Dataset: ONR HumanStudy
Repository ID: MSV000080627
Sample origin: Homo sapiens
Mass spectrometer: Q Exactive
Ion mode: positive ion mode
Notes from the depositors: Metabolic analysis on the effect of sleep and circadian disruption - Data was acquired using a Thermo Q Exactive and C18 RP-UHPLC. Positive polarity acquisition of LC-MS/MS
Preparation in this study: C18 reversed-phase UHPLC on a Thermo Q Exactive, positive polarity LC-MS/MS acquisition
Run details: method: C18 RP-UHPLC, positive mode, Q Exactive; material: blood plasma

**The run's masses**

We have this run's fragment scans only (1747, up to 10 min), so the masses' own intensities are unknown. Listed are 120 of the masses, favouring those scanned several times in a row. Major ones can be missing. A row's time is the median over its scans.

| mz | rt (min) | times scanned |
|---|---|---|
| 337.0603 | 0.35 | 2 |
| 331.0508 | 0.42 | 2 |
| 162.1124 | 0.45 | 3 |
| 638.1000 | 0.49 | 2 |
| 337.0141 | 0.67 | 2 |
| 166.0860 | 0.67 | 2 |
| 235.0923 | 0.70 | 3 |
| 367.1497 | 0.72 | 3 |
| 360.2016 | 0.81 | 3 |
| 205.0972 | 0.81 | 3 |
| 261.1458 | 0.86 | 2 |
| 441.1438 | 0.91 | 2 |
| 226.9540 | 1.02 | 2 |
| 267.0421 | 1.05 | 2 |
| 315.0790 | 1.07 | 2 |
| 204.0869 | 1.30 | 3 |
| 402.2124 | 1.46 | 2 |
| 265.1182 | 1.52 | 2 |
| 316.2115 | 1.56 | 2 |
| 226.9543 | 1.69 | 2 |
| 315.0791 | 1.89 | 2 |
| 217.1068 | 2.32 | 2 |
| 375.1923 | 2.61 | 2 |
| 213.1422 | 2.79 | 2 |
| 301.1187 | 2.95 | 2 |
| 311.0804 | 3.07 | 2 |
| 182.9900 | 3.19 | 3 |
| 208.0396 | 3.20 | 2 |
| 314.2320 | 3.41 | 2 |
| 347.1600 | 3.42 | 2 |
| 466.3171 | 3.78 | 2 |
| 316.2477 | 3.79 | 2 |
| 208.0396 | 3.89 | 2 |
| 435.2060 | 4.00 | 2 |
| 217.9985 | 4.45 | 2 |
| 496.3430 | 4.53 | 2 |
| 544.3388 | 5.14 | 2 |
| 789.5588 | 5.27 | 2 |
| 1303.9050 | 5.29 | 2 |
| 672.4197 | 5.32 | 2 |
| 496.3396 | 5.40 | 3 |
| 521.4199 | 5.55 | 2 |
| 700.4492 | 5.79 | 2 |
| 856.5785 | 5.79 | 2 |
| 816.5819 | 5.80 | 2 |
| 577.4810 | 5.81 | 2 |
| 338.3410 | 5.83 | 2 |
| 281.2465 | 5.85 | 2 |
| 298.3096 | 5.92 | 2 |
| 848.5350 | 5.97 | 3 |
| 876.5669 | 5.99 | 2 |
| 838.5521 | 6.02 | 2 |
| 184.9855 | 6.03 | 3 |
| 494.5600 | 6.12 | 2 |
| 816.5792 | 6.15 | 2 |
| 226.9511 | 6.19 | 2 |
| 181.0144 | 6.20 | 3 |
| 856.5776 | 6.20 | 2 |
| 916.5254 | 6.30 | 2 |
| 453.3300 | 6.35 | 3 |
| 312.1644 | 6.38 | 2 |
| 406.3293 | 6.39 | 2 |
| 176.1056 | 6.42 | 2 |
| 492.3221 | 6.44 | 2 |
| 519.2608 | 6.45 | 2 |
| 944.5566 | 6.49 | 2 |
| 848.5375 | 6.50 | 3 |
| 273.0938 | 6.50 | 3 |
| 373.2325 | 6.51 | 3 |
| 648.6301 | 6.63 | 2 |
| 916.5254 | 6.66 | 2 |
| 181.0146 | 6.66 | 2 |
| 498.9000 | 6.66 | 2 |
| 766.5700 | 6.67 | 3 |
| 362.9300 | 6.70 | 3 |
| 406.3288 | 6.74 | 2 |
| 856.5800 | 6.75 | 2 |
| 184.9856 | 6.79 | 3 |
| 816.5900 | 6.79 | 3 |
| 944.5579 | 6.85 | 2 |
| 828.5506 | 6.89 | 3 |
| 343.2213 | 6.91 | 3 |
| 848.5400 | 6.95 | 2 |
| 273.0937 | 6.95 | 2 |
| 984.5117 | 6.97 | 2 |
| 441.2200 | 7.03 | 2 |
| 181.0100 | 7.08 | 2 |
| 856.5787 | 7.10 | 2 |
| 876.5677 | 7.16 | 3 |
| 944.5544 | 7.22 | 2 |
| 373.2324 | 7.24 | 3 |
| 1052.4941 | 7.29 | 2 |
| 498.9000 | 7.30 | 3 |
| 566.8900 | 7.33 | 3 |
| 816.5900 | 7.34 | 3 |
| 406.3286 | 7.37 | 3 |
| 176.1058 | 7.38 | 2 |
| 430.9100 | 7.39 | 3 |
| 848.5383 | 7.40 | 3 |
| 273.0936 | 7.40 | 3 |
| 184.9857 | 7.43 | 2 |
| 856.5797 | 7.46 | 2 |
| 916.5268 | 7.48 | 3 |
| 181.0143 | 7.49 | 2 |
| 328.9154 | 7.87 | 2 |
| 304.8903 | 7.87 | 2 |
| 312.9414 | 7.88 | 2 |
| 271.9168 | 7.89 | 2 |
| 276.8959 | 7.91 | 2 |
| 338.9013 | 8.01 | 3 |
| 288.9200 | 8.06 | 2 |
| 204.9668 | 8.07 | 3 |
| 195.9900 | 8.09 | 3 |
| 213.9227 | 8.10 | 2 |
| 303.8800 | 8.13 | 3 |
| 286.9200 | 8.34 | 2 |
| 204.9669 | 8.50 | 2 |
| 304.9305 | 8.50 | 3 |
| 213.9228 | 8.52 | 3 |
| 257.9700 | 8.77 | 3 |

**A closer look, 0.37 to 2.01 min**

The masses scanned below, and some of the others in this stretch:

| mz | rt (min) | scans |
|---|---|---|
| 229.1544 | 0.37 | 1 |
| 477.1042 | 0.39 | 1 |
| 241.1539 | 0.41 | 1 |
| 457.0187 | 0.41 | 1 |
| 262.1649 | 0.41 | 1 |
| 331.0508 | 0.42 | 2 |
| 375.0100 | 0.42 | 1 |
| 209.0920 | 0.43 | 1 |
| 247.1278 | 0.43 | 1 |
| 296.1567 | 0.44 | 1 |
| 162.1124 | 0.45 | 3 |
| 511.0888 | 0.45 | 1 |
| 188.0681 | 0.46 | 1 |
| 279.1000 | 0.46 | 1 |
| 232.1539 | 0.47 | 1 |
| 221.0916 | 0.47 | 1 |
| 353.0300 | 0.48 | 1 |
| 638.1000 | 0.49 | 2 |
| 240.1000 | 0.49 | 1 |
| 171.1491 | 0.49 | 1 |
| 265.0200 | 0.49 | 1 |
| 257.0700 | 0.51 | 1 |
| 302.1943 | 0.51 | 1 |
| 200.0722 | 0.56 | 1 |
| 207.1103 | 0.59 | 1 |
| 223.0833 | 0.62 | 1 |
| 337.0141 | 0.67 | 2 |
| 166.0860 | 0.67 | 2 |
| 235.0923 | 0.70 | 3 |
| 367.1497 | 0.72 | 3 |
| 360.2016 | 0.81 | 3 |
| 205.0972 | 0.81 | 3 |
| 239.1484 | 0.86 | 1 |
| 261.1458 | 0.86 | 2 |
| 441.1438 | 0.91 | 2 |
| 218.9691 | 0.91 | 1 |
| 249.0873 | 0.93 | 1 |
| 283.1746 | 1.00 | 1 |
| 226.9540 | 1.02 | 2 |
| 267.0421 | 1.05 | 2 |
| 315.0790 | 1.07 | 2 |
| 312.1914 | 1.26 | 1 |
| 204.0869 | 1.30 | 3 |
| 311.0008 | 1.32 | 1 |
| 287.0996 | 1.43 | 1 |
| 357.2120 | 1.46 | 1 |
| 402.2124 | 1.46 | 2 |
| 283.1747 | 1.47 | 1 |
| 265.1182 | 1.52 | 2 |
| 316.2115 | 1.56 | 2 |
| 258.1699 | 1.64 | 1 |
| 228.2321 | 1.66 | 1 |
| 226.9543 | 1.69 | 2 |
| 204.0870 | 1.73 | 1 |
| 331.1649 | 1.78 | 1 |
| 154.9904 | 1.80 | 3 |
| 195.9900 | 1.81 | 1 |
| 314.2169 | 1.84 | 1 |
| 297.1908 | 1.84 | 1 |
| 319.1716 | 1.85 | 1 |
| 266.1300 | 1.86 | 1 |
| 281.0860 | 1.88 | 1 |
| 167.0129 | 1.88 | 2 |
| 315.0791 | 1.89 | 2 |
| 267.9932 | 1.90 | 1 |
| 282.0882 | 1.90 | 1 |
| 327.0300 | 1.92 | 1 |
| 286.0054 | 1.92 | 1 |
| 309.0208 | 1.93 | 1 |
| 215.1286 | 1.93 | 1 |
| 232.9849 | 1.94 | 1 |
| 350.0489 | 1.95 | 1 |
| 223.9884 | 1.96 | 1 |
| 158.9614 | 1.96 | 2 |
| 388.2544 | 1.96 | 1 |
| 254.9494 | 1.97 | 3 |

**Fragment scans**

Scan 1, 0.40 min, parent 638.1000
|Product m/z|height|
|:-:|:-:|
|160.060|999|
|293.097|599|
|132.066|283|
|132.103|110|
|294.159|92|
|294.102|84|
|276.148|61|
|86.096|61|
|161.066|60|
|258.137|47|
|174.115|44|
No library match. No confident formula. By mass alone: 132.066 C5H10NO3+, 86.096 C5H12N+.

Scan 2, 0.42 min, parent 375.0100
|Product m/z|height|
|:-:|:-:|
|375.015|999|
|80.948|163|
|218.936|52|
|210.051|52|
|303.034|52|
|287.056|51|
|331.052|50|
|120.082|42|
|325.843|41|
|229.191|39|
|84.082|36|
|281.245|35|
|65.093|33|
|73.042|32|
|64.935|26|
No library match. No confident formula. By mass alone: 120.082 C8H10N+, 84.082 C5H10N+. Possible markers: 120.082 (phenylalanine immonium), 84.082 (lysine or pipecolate immonium).

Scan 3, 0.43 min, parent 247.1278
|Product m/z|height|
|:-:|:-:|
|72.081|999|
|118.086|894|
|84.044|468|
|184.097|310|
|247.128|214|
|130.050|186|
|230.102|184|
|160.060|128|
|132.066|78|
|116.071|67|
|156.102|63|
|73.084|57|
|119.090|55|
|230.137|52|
[M+H]+ of C10H18N2O5; best candidate, uncertain: gamma-glutamylvaline, CC(C)C(NC(=O)CCC(N)C(=O)O)C(=O)O. Likely class: Carboxylic acids and derivatives.
Assigned peaks:
  247.128: C10H19N2O5+ precursor
  230.102: C10H16NO5+
  184.097: C9H14NO3+
  160.060: C6H10NO4+
  156.102: C8H14NO2+
  132.066: C5H10NO3+
  130.050: C5H8NO3+
  118.086: C5H12NO2+
  116.071: C5H10NO2+
  84.044: C4H6NO+
  72.081: C4H10N+
Candidates for C10H18N2O5 [M+H]+, with the chance of each:
  gamma-glutamylvaline, CC(C)C(NC(=O)CCC(N)C(=O)O)C(=O)O, p=0.70
  2-amino-5-[[(1S)-1-carboxybutyl]amino]-5-oxopentanoic acid, CCCC(NC(=O)CCC(N)C(=O)O)C(=O)O, p=0.04
  none of these, p=0.26

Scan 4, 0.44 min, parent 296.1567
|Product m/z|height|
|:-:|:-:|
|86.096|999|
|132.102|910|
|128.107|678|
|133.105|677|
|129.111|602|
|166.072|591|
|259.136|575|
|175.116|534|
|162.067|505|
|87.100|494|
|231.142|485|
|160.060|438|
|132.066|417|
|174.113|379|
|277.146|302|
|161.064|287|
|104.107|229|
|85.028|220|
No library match. No confident formula. By mass alone: 132.066 C5H10NO3+, 104.107 C5H14NO+, 86.096 C5H12N+, 85.028 C4H5O2+. Possible markers: 104.107 (choline), 86.096 (leucine or isoleucine immonium).

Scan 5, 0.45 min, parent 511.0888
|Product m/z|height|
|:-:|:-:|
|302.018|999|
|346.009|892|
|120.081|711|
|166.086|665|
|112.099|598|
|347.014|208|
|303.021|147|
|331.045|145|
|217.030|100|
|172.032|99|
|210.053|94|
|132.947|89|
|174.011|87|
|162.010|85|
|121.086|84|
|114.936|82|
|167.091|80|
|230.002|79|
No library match. No confident formula. By mass alone: 120.081 C8H10N+. Possible markers: 120.081 (phenylalanine immonium).

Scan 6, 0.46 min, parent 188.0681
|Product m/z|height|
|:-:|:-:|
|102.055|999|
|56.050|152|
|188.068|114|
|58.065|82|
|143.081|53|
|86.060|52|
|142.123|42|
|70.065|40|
Ion formula probably C9H11NNaO2+. The call may need more than this one scan.
Assigned peaks:
  188.068: C9H11NNaO2+ precursor
  102.055: C4H8NO2+
  86.060: C4H8NO+
  70.065: C4H8N+
  58.065: C3H8N+
  56.050: C3H6N+
Candidates for C9H11NO2 [M+Na]+, with the chance of each:
  Phenylalanine, NC(Cc1ccccc1)C(=O)O, p=0.29
  3-amino-3-phenylpropionic acid, NC(CC(=O)O)c1ccccc1, p=0.10
  none of these, p=0.61

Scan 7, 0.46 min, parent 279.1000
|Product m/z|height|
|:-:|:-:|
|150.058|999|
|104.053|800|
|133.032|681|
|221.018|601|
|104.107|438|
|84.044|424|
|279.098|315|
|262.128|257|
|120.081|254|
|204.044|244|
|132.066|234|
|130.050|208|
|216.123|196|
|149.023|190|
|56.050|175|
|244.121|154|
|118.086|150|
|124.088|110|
[M+H]+ of C10H18N2O5S; best candidate, uncertain: gamma-Glutamylmethionine, CSCCC(NC(=O)CCC(N)C(=O)O)C(=O)O.
Assigned peaks:
  279.098: C10H19N2O5S+ precursor
  216.123: C10H18NO4+
  150.058: C5H12NO2S+
  149.023: C8H5O3+
  133.032: C5H9O2S+
  132.066: C5H10NO3+
  130.050: C5H8NO3+
  120.081: C8H10N+
  118.086: C5H12NO2+
  104.107: C5H14NO+
  104.053: C4H10NS+
  84.044: C4H6NO+
  56.050: C3H6N+
Candidates for C10H18N2O5S [M+H]+, with the chance of each:
  gamma-Glutamylmethionine, CSCCC(NC(=O)CCC(N)C(=O)O)C(=O)O, p=0.65
  none of these, p=0.35

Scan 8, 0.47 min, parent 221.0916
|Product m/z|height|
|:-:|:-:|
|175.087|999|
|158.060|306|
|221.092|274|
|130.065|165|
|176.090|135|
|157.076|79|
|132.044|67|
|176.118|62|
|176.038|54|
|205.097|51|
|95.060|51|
[M+H]+ of C11H12N2O3; best candidate, uncertain: Oxindolylalanine, NC(CC1C(=O)Nc2ccccc21)C(=O)O.
Assigned peaks:
  221.092: C11H13N2O3+ precursor
  175.087: C10H11N2O+
  158.060: C10H8NO+
  157.076: C10H9N2+
  132.044: C8H6NO+
  130.065: C9H8N+
  95.060: C5H7N2+
Candidates for C11H12N2O3 [M+H]+, with the chance of each:
  Oxindolylalanine, NC(CC1C(=O)Nc2ccccc21)C(=O)O, p=0.62
  O=C(O)C1CC2c3ccccc3NOC2N1, p=0.04
  2-(3-amino-2-oxo-3,4-dihydro-1H-quinolin-4-yl)acetic acid, NC1C(=O)Nc2ccccc2C1CC(=O)O, p=0.04
  O=C(O)C1CC2(O)c3ccccc3NC2N1, p=0.03
  none of these, p=0.27

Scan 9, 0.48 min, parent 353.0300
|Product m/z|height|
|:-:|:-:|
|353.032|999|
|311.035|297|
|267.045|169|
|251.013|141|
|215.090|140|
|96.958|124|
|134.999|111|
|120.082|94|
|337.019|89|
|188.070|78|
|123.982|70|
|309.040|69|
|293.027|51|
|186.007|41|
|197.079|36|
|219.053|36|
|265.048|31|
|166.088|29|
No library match. No confident formula. Losses from the precursor: CO2 to 309.040. By mass alone: 120.082 C8H10N+. Possible markers: 120.082 (phenylalanine immonium).

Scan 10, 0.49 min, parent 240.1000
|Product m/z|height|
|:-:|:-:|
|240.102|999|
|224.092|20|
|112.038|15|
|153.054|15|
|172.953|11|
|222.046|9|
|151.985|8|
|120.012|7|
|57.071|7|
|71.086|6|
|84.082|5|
Ion formula probably C8H19NO5P+. This ion alone may not settle the call.

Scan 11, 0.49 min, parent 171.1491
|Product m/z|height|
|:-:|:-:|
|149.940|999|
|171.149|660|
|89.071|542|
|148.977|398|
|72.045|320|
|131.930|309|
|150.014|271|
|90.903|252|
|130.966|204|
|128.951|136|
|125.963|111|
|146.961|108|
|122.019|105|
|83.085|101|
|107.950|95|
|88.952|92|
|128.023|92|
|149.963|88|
Ion formula probably C9H19N2O+. A better scan would help confirm this. Much of the strong signal is not assigned to this ion.

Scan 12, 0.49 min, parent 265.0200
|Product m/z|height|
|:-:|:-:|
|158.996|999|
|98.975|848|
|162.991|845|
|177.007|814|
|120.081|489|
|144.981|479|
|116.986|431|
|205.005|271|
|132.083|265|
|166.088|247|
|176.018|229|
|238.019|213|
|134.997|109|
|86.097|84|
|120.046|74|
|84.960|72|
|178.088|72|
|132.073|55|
Reads as calcium adduct ion (CaC5H14O8Na+).

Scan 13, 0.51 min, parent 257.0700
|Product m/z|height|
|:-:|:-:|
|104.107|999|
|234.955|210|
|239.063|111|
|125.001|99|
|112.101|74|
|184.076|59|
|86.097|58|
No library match. No confident formula. By mass alone: 86.097 C5H12N+.

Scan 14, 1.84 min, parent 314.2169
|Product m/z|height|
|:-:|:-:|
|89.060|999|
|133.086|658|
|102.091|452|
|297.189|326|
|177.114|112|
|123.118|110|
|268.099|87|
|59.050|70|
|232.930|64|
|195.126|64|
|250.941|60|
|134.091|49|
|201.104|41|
The ion is C13H32NO7+.
Assigned peaks:
  297.189: C13H29O7+
  133.086: C6H13O3+
  89.060: C4H9O2+
  59.050: C3H7O+

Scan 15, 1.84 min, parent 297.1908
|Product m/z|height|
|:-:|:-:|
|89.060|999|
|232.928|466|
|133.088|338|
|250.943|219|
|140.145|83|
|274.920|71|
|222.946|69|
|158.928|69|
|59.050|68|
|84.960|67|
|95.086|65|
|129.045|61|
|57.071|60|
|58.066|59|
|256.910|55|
Ion formula probably C13H29O7+. This ion alone may not settle the call. Much of the strong signal is not assigned to this ion.

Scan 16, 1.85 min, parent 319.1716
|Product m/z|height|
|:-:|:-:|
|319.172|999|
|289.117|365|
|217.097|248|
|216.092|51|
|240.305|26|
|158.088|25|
The ion is C13H28NaO7+. This ion alone may not settle the call.

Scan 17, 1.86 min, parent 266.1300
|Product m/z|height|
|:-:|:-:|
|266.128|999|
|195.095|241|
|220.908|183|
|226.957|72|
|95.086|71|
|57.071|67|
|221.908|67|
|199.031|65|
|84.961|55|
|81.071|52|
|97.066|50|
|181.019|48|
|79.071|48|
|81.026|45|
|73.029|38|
The ion is C16H16N3O+. A better scan would help confirm this.

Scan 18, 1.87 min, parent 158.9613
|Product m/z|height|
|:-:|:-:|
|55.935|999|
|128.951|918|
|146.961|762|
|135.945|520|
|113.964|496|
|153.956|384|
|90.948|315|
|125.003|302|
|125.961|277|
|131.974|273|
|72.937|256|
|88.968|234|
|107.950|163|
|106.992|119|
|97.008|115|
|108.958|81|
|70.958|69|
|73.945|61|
Likely salt cluster ion.

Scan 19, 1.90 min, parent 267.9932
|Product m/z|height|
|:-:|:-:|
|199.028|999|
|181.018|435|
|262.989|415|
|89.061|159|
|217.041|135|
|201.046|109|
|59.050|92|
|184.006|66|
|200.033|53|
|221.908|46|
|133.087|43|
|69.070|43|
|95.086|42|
Likely metal adduct ion.

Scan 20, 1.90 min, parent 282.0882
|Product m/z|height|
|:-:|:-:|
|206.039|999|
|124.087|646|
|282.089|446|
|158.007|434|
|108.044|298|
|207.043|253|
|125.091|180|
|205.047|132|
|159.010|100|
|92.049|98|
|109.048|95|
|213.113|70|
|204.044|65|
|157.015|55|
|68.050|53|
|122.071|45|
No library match. No confident formula. By mass alone: 92.049 C6H6N+, 68.050 C4H6N+.

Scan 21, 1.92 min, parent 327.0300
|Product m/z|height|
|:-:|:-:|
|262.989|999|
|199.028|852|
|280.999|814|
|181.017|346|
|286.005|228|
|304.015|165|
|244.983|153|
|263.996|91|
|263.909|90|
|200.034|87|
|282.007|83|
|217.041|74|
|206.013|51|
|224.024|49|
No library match. Formula candidates: C14H13Cl2N2O3+ 0.11.

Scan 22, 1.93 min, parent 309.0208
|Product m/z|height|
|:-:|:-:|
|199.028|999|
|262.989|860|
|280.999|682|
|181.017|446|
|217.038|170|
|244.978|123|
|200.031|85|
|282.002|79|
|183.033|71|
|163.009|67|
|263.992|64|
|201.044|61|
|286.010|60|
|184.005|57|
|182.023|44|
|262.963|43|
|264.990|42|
Reads as calcium adduct ion (CaC11H13N2O4S+).

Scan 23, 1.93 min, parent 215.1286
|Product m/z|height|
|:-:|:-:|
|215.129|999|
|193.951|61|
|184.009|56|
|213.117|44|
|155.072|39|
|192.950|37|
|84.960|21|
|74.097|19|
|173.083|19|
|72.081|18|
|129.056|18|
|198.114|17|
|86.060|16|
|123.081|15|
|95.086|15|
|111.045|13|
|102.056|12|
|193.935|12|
Ion formula probably C11H19O4+. The call may need more than this one scan.

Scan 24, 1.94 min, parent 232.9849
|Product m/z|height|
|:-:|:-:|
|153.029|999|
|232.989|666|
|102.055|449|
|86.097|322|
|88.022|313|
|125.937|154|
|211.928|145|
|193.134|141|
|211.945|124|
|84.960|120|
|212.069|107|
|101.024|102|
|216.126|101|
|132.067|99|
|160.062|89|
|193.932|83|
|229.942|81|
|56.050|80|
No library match. No confident formula. Losses from the precursor: SO3 to 153.029. By mass alone: 101.024 C4H5O3+.

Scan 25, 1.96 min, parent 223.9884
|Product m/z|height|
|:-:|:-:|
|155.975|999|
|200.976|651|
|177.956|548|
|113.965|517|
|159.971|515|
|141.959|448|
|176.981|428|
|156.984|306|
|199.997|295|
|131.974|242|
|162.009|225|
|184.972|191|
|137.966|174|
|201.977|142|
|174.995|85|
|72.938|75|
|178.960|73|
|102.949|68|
Likely inorganic or metal-containing ion.

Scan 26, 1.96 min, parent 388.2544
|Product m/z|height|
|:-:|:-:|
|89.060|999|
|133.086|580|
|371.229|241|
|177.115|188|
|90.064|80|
Likely Octaethylene glycol, OCCOCCOCCOCCOCCOCCOCCOCCO (C16H34O9, [M+NH4]+). Likely class: Organooxygen compounds.
Assigned peaks:
  371.229: C16H35O9+
  177.115: C11H15NO+•
  133.086: C6H13O3+ (*CCOCCOCCO)
  89.060: C4H9O2+ (*CCOCCO)
Candidates for C16H34O9 [M+NH4]+, with the chance of each:
  Octaethylene glycol, OCCOCCOCCOCCOCCOCCOCCOCCO, p=0.89
  none of these, p=0.11

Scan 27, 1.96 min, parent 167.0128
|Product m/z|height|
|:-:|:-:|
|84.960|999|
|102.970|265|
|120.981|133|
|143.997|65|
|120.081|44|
Likely inorganic or metal-containing ion.

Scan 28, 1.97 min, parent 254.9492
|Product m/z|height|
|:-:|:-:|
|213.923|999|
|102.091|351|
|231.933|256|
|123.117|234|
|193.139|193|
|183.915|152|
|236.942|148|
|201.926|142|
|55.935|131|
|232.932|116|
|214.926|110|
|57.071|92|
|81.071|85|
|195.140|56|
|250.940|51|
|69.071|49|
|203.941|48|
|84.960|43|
Likely inorganic or metal-containing ion. A better scan would help confirm this.

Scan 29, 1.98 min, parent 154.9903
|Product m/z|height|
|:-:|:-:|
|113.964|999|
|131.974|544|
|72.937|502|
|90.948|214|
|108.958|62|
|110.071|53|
Likely inorganic or metal-containing ion.

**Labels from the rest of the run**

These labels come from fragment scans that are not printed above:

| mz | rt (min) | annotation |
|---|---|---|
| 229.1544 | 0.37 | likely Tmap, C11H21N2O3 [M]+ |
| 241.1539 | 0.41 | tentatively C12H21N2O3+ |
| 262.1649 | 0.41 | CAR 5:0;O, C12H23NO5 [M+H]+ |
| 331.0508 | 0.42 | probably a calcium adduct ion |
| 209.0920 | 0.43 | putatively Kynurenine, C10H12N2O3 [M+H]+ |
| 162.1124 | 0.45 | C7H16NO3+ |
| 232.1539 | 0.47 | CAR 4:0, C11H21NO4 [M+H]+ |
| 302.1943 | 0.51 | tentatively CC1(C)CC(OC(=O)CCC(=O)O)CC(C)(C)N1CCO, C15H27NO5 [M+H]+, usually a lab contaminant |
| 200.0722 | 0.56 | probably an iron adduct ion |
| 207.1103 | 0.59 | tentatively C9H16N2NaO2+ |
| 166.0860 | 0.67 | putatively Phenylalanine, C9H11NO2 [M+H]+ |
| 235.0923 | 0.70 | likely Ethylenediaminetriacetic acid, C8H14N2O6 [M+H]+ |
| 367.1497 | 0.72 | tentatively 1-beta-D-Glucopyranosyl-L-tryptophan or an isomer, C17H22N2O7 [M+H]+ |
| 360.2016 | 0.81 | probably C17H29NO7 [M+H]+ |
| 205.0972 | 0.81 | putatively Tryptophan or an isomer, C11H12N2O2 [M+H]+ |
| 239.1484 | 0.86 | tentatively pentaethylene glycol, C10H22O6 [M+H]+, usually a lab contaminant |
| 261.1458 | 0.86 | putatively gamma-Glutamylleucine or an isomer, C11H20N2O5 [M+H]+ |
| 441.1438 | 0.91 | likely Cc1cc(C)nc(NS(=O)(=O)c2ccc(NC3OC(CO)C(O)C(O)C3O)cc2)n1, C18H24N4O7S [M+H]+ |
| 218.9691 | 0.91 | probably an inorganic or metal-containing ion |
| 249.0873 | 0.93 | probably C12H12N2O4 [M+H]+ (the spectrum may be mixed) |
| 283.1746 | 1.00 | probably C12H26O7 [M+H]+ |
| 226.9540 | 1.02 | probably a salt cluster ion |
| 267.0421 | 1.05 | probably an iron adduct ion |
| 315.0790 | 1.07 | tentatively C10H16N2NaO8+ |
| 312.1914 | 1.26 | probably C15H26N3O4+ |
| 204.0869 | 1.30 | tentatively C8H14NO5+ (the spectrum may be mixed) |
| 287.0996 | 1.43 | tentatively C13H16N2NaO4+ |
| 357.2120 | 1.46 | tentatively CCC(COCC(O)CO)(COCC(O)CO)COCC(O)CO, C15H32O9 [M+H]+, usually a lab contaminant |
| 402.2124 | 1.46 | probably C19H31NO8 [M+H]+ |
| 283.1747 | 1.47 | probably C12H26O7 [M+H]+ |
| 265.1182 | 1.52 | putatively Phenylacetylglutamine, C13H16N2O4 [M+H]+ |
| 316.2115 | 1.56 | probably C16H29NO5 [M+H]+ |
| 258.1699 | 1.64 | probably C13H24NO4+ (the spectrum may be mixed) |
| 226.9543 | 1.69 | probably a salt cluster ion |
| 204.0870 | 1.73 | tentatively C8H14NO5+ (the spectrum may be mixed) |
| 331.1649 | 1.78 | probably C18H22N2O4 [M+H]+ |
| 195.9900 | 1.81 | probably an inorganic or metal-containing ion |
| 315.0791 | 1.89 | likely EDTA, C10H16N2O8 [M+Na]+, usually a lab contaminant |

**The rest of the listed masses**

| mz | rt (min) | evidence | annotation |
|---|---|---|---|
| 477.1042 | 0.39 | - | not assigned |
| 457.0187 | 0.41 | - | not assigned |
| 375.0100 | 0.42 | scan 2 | not assigned |
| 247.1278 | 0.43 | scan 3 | tentatively gamma-glutamylvaline, C10H18N2O5 [M+H]+ |
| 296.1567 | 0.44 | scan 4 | not assigned |
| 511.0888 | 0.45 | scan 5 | not assigned |
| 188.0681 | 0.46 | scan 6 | tentatively C9H11NNaO2+ |
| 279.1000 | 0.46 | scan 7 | tentatively gamma-Glutamylmethionine, C10H18N2O5S [M+H]+ |
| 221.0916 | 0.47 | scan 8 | tentatively Oxindolylalanine, C11H12N2O3 [M+H]+ |
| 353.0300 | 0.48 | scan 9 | not assigned |
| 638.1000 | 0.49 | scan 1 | not assigned |
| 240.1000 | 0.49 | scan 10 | tentatively C8H19NO5P+ |
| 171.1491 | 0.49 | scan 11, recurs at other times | tentatively C9H19N2O+ (the spectrum may be mixed) (perhaps background, or a peak's tail) |
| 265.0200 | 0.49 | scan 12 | probably a calcium adduct ion |
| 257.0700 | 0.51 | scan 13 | not assigned |
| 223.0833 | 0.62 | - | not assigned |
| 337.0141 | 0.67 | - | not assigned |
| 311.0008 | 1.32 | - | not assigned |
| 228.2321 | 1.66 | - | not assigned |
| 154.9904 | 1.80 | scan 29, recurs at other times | probably an inorganic or metal-containing ion (perhaps background, or a peak's tail) |
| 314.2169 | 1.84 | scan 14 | C13H32NO7+ |
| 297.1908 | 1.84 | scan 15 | tentatively C13H29O7+ (the spectrum may be mixed) |
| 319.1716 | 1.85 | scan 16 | probably C13H28NaO7+ |
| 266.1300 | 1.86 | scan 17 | probably C16H16N3O+ |
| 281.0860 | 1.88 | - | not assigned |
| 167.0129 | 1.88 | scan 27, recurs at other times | probably an inorganic or metal-containing ion (perhaps background, or a peak's tail) |
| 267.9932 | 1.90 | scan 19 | probably a metal adduct ion |
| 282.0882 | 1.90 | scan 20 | not assigned |
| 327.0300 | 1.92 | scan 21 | not assigned |
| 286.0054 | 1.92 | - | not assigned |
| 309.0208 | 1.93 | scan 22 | probably a calcium adduct ion |
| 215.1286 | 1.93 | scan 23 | tentatively C11H19O4+ |
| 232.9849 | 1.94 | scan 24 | not assigned |
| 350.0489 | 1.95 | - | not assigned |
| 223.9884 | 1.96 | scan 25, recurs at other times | probably an inorganic or metal-containing ion (perhaps background, or a peak's tail) |
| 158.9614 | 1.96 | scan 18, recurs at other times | probably a salt cluster ion (perhaps background, or a peak's tail) |
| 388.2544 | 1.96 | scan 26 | likely Octaethylene glycol, C16H34O9 [M+NH4]+, usually a lab contaminant |
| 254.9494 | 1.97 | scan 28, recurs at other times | probably an inorganic or metal-containing ion (perhaps background, or a peak's tail) |